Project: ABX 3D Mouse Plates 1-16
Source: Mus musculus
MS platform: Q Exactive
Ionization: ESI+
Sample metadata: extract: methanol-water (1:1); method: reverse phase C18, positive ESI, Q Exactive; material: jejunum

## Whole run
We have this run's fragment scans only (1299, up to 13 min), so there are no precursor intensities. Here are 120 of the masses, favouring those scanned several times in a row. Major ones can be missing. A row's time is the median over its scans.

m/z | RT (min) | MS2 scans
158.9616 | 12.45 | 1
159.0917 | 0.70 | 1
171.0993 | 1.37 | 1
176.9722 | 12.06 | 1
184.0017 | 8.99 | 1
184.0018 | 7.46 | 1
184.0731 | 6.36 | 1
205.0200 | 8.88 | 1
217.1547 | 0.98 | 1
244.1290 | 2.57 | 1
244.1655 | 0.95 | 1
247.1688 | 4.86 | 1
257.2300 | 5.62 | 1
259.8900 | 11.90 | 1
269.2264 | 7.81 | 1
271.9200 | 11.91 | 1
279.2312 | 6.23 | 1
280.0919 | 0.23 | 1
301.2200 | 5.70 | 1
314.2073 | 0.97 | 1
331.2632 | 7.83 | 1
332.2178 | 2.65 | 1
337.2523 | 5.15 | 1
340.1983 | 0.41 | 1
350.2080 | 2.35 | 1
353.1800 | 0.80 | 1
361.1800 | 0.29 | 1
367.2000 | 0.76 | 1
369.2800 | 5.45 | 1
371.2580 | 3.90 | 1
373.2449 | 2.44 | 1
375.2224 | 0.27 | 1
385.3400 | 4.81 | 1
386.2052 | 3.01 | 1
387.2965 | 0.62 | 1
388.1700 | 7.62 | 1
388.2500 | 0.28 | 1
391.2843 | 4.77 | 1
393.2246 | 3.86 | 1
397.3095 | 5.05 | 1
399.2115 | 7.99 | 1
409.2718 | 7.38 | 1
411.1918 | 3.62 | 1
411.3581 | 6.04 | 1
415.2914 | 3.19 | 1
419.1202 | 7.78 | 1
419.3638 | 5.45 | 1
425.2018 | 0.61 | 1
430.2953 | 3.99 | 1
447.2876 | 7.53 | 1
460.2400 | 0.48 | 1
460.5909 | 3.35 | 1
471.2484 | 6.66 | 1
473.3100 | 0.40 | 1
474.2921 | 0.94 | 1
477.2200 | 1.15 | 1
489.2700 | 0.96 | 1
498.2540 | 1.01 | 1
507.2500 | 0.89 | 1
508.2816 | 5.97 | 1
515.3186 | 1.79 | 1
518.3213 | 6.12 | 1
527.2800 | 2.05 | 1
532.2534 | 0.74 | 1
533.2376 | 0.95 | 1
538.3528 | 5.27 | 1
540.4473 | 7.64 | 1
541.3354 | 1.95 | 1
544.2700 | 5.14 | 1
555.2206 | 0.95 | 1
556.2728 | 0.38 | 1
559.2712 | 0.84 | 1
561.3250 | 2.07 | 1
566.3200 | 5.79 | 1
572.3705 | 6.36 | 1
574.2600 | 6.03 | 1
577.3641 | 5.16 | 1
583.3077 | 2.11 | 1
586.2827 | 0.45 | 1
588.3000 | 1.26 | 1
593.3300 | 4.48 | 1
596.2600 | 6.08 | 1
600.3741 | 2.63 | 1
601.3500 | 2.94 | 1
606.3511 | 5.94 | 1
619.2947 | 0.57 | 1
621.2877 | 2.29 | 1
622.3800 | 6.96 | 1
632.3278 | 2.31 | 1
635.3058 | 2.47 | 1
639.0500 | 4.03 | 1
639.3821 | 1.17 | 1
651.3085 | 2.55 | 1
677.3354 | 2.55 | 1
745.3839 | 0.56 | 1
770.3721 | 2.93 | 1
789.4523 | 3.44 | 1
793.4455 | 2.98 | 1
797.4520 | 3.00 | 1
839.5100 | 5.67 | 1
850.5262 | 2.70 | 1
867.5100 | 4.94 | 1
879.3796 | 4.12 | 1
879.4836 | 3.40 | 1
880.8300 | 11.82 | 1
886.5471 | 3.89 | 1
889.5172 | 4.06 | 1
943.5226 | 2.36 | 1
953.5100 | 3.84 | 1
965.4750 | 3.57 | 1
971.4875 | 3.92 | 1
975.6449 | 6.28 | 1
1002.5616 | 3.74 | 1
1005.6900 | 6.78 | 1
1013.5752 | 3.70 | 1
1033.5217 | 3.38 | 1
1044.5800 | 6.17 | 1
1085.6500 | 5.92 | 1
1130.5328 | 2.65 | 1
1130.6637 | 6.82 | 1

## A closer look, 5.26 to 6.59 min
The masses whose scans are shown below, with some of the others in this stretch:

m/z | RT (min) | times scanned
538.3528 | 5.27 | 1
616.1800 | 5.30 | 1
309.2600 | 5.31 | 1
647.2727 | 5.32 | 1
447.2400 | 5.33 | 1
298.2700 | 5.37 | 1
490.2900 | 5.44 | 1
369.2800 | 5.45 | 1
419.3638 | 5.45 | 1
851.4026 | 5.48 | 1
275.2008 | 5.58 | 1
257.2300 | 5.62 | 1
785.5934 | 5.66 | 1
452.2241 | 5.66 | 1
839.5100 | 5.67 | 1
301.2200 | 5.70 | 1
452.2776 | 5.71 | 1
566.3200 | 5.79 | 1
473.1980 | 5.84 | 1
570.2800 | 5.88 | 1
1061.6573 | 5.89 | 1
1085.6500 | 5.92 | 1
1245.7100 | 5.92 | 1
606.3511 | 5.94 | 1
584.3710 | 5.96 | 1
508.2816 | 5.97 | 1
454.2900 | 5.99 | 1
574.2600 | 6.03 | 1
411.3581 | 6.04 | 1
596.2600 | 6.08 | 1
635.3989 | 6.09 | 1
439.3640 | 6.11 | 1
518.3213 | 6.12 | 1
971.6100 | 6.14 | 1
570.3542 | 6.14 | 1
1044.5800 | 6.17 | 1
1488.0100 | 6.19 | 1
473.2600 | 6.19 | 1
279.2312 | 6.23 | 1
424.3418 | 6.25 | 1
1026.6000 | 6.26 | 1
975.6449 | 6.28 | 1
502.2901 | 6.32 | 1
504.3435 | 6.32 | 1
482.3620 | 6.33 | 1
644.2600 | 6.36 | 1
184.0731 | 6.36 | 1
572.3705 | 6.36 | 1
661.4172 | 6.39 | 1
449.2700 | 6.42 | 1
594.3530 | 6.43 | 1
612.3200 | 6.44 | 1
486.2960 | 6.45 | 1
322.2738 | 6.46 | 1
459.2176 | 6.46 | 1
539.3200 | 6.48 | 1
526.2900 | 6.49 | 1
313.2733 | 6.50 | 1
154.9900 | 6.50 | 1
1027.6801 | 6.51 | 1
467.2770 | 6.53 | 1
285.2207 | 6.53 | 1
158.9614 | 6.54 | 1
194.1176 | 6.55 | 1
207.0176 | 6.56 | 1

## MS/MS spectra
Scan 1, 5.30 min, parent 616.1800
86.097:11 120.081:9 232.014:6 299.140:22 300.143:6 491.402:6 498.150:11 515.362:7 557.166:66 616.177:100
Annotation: Small ions: 120.081 C8H10N+, 86.097 C5H12N+. Possible markers: 86.097 (leucine or isoleucine immonium). Formula: undetermined. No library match.

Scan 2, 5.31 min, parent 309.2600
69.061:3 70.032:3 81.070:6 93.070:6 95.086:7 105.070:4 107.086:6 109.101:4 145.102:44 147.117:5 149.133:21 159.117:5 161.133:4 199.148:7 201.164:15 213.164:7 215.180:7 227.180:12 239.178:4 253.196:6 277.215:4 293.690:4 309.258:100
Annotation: Small ions: 161.133 C12H17+, 159.117 C12H15+, 149.133 C11H17+, 145.102 C11H13+, 109.101 C8H13+, 107.086 C8H11+, 105.070 C8H9+, 95.086 C7H11+, 93.070 C7H9+, 81.070 C6H9+. Formula: undetermined. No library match.

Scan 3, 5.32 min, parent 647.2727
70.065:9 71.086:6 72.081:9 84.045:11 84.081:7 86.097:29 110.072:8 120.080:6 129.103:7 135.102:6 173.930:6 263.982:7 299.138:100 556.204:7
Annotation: Small ions: 135.102 C6H15O3+, 120.080 C8H10N+, 86.097 C5H12N+, 84.081 C5H10N+, 84.045 C4H6NO+, 72.081 C4H10N+, 71.086 C5H11+, 70.065 C4H8N+. Possible markers: 86.097 (leucine or isoleucine immonium). Formula: undetermined. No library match.

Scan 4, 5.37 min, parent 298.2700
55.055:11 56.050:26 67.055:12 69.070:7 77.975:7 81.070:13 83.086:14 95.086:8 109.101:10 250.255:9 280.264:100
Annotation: Small ions: 95.086 C7H11+, 83.086 C6H11+, 81.070 C6H9+, 69.070 C5H9+, 67.055 C5H7+, 56.050 C3H6N+, 55.055 C4H7+. Formula: undetermined. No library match.

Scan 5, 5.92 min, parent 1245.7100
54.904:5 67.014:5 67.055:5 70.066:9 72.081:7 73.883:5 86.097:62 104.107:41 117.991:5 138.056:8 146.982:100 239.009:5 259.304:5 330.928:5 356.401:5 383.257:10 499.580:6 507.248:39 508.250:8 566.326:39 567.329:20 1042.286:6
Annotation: Small ions: 138.056 C7H8NO2+, 104.107 C5H14NO+, 86.097 C5H12N+, 72.081 C4H10N+, 70.066 C4H8N+. Possible markers: 104.107 (choline), 86.097 (leucine or isoleucine immonium). Formula: undetermined. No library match.

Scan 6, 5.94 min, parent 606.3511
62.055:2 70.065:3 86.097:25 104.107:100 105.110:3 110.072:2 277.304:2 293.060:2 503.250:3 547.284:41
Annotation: Tentatively the lipid LPC 23:5 (C31H54NO7P, [M+Na]+).
Annotated peaks:
  86.097 C5H12N+
  104.107 C5H14NO+

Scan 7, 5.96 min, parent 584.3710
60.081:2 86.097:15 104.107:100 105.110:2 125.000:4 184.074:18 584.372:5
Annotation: Appears at about the same time as scan 6, and the two masses fit one molecule, C31H54NO7P, as [M+Na]+ there and [M+H]+ here. The ion is then C31H55NO7P+.
Annotated peaks:
  86.097 C5H12N+
  104.107 C5H14NO+
  125.000 C2H6O4P+
  184.074 C5H15NO4P+
  584.372 C31H55NO7P+ precursor

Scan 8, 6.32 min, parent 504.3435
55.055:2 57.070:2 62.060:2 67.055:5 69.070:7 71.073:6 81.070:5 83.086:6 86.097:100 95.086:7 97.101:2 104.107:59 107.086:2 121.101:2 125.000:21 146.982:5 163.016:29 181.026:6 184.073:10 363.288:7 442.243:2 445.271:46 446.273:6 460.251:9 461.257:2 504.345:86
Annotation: Ion formula C24H52NNaO6P+; adduct and structure open. Likely class: Glycerophospholipids. This ion alone may not settle the call.
Annotated peaks:
  67.055 C5H7+
  69.070 C5H9+
  81.070 C6H9+
  83.086 C6H11+
  86.097 C5H12N+
  95.086 C7H11+
  104.107 C5H14NO+
  146.982 C2H5NaO4P+
  445.271 C21H43NaO6P+
  504.345 C24H52NNaO6P+ precursor

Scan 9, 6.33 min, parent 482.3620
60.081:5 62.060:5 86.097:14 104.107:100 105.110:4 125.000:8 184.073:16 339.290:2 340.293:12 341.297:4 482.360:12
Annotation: C24H52NO6P, seen as [M+H]+: LPC O-16:0. Compound class: ether lysophosphatidylcholine.
Annotated peaks:
  60.081 C3H10N+
  86.097 C5H12N+
  104.107 C5H14NO+
  125.000 C2H6O4P+
  184.073 C5H15NO4P+
  482.360 C24H53NO6P+ precursor

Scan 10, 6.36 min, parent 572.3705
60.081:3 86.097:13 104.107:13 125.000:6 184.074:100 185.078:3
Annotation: lysophosphatidylcholine; LPC 22:4; C30H54NO7P; [M+H]+.
Annotated peaks:
  86.097 C5H12N+
  104.107 C5H14NO+
  125.000 C2H6O4P+
  184.074 C5H15NO4P+

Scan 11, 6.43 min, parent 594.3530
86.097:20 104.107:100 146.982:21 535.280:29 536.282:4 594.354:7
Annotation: Comes out with scan 10, and the two masses fit one molecule, C30H54NO7P, as [M+H]+ there and [M+Na]+ here. Tentatively the lipid LPC 22:4 (C30H54NO7P, [M+Na]+).
Annotated peaks:
  86.097 C5H12N+
  104.107 C5H14NO+
  146.982 C2H5NaO4P+
  535.280 C27H45NaO7P+
  594.354 C30H54NNaO7P+ precursor

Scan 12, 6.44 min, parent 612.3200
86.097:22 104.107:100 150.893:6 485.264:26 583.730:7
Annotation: Small ions: 104.107 C5H14NO+, 86.097 C5H12N+. Possible markers: 104.107 (choline), 86.097 (leucine or isoleucine immonium). Ranked ion formulas (unconfirmed): C27H50NO14+ 0.14. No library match.

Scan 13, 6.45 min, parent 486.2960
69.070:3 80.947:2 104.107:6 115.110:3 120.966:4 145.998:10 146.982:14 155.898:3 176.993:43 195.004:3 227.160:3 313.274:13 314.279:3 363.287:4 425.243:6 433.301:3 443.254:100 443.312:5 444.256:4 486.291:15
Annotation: Ion formula C23H46NNaO6P+; adduct and structure open. Likely class: Glycerophospholipids.
Annotated peaks:
  104.107 C5H14NO+
  145.998 C2H6NNaO3P+
  146.982 C2H5NaO4P+
  176.993 C3H7NaO5P+
  313.274 C19H37O3+
  363.287 C21H40NaO3+
  425.243 C21H39NaO5P+
  443.254 C21H41NaO6P+
  486.291 C23H46NNaO6P+ precursor

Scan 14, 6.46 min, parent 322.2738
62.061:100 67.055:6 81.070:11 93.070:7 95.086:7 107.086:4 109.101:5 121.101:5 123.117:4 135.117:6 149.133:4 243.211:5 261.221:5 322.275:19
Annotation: Tentatively the lipid NAE 18:3 (C20H35NO2, [M+H]+).
Annotated peaks:
  62.061 C2H8NO+
  67.055 C5H7+
  81.070 C6H9+
  93.070 C7H9+
  95.086 C7H11+
  107.086 C8H11+
  109.101 C8H13+
  121.101 C9H13+
  123.117 C9H15+
  135.117 C10H15+
  243.211 C18H27+
  261.221 C18H29O+
  322.275 C20H36NO2+ precursor

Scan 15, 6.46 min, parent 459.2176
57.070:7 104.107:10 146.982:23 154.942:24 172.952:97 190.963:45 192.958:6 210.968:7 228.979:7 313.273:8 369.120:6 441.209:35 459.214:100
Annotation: Small ions: 104.107 C5H14NO+, 57.070 C4H9+. Formula: undetermined. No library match.

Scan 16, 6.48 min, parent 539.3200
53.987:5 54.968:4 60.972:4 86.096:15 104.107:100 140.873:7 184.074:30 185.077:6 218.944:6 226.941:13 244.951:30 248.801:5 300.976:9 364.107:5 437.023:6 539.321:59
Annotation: Small ions: 104.107 C5H14NO+, 86.096 C5H12N+. Possible markers: 104.107 (choline). Formula: undetermined. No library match.

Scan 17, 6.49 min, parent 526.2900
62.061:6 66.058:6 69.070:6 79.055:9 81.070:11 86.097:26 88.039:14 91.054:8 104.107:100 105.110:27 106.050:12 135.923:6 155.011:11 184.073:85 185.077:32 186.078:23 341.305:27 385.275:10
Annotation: Best ion formula, uncertain: C27H45NO7P+. A better scan would help confirm this.
Annotated peaks:
  62.061 C2H8NO+
  69.070 C5H9+
  79.055 C6H7+
  81.070 C6H9+
  86.097 C5H12N+
  88.039 C3H6NO2+
  91.054 C7H7+
  104.107 C5H14NO+
  106.050 C3H8NO3+
  155.011 C3H8O5P+
  184.073 C5H15NO4P+
  341.305 C21H41O3+
  385.275 C25H37O3+

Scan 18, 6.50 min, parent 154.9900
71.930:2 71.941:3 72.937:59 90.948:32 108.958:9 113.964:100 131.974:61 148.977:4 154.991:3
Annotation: Likely inorganic or metal-containing ion.

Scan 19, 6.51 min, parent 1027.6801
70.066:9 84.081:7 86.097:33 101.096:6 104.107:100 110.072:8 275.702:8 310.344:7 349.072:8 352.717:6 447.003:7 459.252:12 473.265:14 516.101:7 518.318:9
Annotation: Small ions: 104.107 C5H14NO+, 101.096 C6H13O+, 86.097 C5H12N+, 84.081 C5H10N+, 70.066 C4H8N+. Possible markers: 104.107 (choline), 86.097 (leucine or isoleucine immonium). Formula: undetermined. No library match.

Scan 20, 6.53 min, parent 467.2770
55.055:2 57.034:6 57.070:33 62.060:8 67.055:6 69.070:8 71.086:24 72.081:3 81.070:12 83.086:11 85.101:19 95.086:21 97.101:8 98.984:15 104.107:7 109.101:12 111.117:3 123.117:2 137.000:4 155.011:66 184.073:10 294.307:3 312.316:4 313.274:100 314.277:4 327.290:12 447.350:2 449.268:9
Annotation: Best ion formula, uncertain: C22H44O8P+.
Annotated peaks:
  57.034 C3H5O+
  57.070 C4H9+
  67.055 C5H7+
  69.070 C5H9+
  71.086 C5H11+
  81.070 C6H9+
  83.086 C6H11+
  85.101 C6H13+
  95.086 C7H11+
  97.101 C7H13+
  98.984 H4O4P+
  109.101 C8H13+
  155.011 C3H8O5P+
  313.274 C19H37O3+
  327.290 C20H39O3+
  449.268 C22H42O7P+

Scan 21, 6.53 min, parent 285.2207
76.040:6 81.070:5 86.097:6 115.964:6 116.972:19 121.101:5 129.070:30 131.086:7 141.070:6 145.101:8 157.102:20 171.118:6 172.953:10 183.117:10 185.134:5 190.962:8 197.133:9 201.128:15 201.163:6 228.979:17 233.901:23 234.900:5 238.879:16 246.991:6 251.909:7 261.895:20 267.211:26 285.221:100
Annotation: Neutral losses: H2O to 267.211. Small ions: 157.102 C12H13+, 145.101 C11H13+, 141.070 C11H9+, 131.086 C10H11+, 129.070 C10H9+, 121.101 C9H13+, 81.070 C6H9+, 76.040 C2H6NO2+. Formula: undetermined. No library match.

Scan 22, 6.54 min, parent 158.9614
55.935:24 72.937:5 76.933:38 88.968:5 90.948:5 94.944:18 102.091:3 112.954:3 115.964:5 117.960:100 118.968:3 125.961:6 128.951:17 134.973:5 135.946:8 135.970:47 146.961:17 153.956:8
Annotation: Likely salt cluster ion.

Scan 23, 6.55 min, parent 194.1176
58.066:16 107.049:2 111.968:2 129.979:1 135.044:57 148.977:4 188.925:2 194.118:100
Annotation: Tentatively (4-carboxyphenyl)methyl-trimethylazanium, C[N+](C)(C)Cc1ccc(C(=O)O)cc1 (C11H16NO2, [M]+).
Annotated peaks:
  58.066 C3H8N+
  135.044 C8H7O2+
  194.118 C11H16NO2+ precursor
Ranked candidates for C11H16NO2 [M]+:
  (4-carboxyphenyl)methyl-trimethylazanium, C[N+](C)(C)Cc1ccc(C(=O)O)cc1 (0.58)
  (3-carboxyphenyl)methyl-trimethylazanium, C[N+](C)(C)Cc1cccc(C(=O)O)c1 (0.06)
  none of these (0.36)

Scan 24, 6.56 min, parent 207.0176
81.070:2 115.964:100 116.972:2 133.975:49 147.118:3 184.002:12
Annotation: Likely inorganic or metal-containing ion.

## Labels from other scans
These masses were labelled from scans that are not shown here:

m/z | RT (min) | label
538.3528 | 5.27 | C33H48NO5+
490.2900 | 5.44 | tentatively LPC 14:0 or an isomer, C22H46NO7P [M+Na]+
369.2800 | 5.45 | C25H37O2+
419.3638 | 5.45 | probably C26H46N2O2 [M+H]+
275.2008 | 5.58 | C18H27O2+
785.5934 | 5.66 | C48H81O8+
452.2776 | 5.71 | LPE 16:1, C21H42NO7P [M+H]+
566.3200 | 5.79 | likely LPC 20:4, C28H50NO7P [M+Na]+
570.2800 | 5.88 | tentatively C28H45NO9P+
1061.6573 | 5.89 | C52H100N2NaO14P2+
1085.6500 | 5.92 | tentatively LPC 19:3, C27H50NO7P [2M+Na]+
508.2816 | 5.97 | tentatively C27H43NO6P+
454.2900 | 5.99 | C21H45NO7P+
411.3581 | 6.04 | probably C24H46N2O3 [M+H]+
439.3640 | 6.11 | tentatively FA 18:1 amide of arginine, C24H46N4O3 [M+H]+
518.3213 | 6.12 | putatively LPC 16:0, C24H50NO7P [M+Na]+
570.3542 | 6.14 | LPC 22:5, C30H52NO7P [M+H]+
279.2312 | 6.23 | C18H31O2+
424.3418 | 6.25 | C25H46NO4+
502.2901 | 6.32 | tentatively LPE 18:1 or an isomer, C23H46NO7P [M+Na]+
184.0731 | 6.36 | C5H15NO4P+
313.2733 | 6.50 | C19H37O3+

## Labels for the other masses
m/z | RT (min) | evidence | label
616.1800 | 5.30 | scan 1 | unknown
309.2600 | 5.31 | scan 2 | unknown
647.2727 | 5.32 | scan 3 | unknown
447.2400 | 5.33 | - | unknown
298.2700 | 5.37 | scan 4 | unknown
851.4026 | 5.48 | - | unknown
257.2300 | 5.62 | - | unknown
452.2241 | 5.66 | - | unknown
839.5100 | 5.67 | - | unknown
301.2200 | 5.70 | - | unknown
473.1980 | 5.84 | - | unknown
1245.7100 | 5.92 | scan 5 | unknown
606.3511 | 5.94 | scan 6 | tentatively LPC 23:5, C31H54NO7P [M+Na]+
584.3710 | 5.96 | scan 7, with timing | probably [M+H]+ of the molecule that gives 606.3511 (tentatively LPC 23:5)
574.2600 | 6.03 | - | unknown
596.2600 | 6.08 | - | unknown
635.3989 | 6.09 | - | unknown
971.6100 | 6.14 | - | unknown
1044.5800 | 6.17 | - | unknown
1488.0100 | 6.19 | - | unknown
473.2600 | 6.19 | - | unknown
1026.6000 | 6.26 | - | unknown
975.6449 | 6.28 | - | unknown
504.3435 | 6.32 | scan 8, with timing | probably [M+Na]+ of the molecule that gives 482.3620 (putatively LPC O-16:0)
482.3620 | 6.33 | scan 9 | putatively LPC O-16:0, C24H52NO6P [M+H]+
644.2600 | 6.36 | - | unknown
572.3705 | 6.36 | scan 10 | LPC 22:4, C30H54NO7P [M+H]+
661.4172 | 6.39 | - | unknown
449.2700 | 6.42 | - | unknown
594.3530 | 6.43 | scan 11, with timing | probably [M+Na]+ of the molecule that gives 572.3705 (LPC 22:4)
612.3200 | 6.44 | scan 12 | unknown
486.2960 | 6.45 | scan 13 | C23H46NNaO6P+
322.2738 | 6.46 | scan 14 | tentatively NAE 18:3, C20H35NO2 [M+H]+
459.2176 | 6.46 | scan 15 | unknown
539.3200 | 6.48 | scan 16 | unknown
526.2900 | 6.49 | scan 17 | tentatively C27H45NO7P+
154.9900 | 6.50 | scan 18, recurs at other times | probably an inorganic or metal-containing ion (perhaps background, or a peak's tail)
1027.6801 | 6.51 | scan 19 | unknown
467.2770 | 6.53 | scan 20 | tentatively C22H44O8P+
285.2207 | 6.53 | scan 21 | unknown
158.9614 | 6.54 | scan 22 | probably a salt cluster ion
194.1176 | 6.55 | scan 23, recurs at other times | tentatively (4-carboxyphenyl)methyl-trimethylazanium, C11H16NO2 [M]+, usually a lab contaminant (perhaps background, or a peak's tail)
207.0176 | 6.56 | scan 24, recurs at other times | probably an inorganic or metal-containing ion (perhaps background, or a peak's tail)

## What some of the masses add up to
- At 5.94 min, 2 masses probably come from one molecule, tentatively LPC 23:5 (C31H54NO7P): 606.3511 [M+Na]+ and 584.3710 [M+H]+.
- At 6.33 min, 2 masses probably come from one molecule, putatively LPC O-16:0 (C24H52NO6P): 482.3620 [M+H]+ and 504.3435 [M+Na]+.
- At 6.36 min, 2 masses probably come from one molecule, LPC 22:4 (C30H54NO7P): 572.3705 [M+H]+ and 594.3530 [M+Na]+.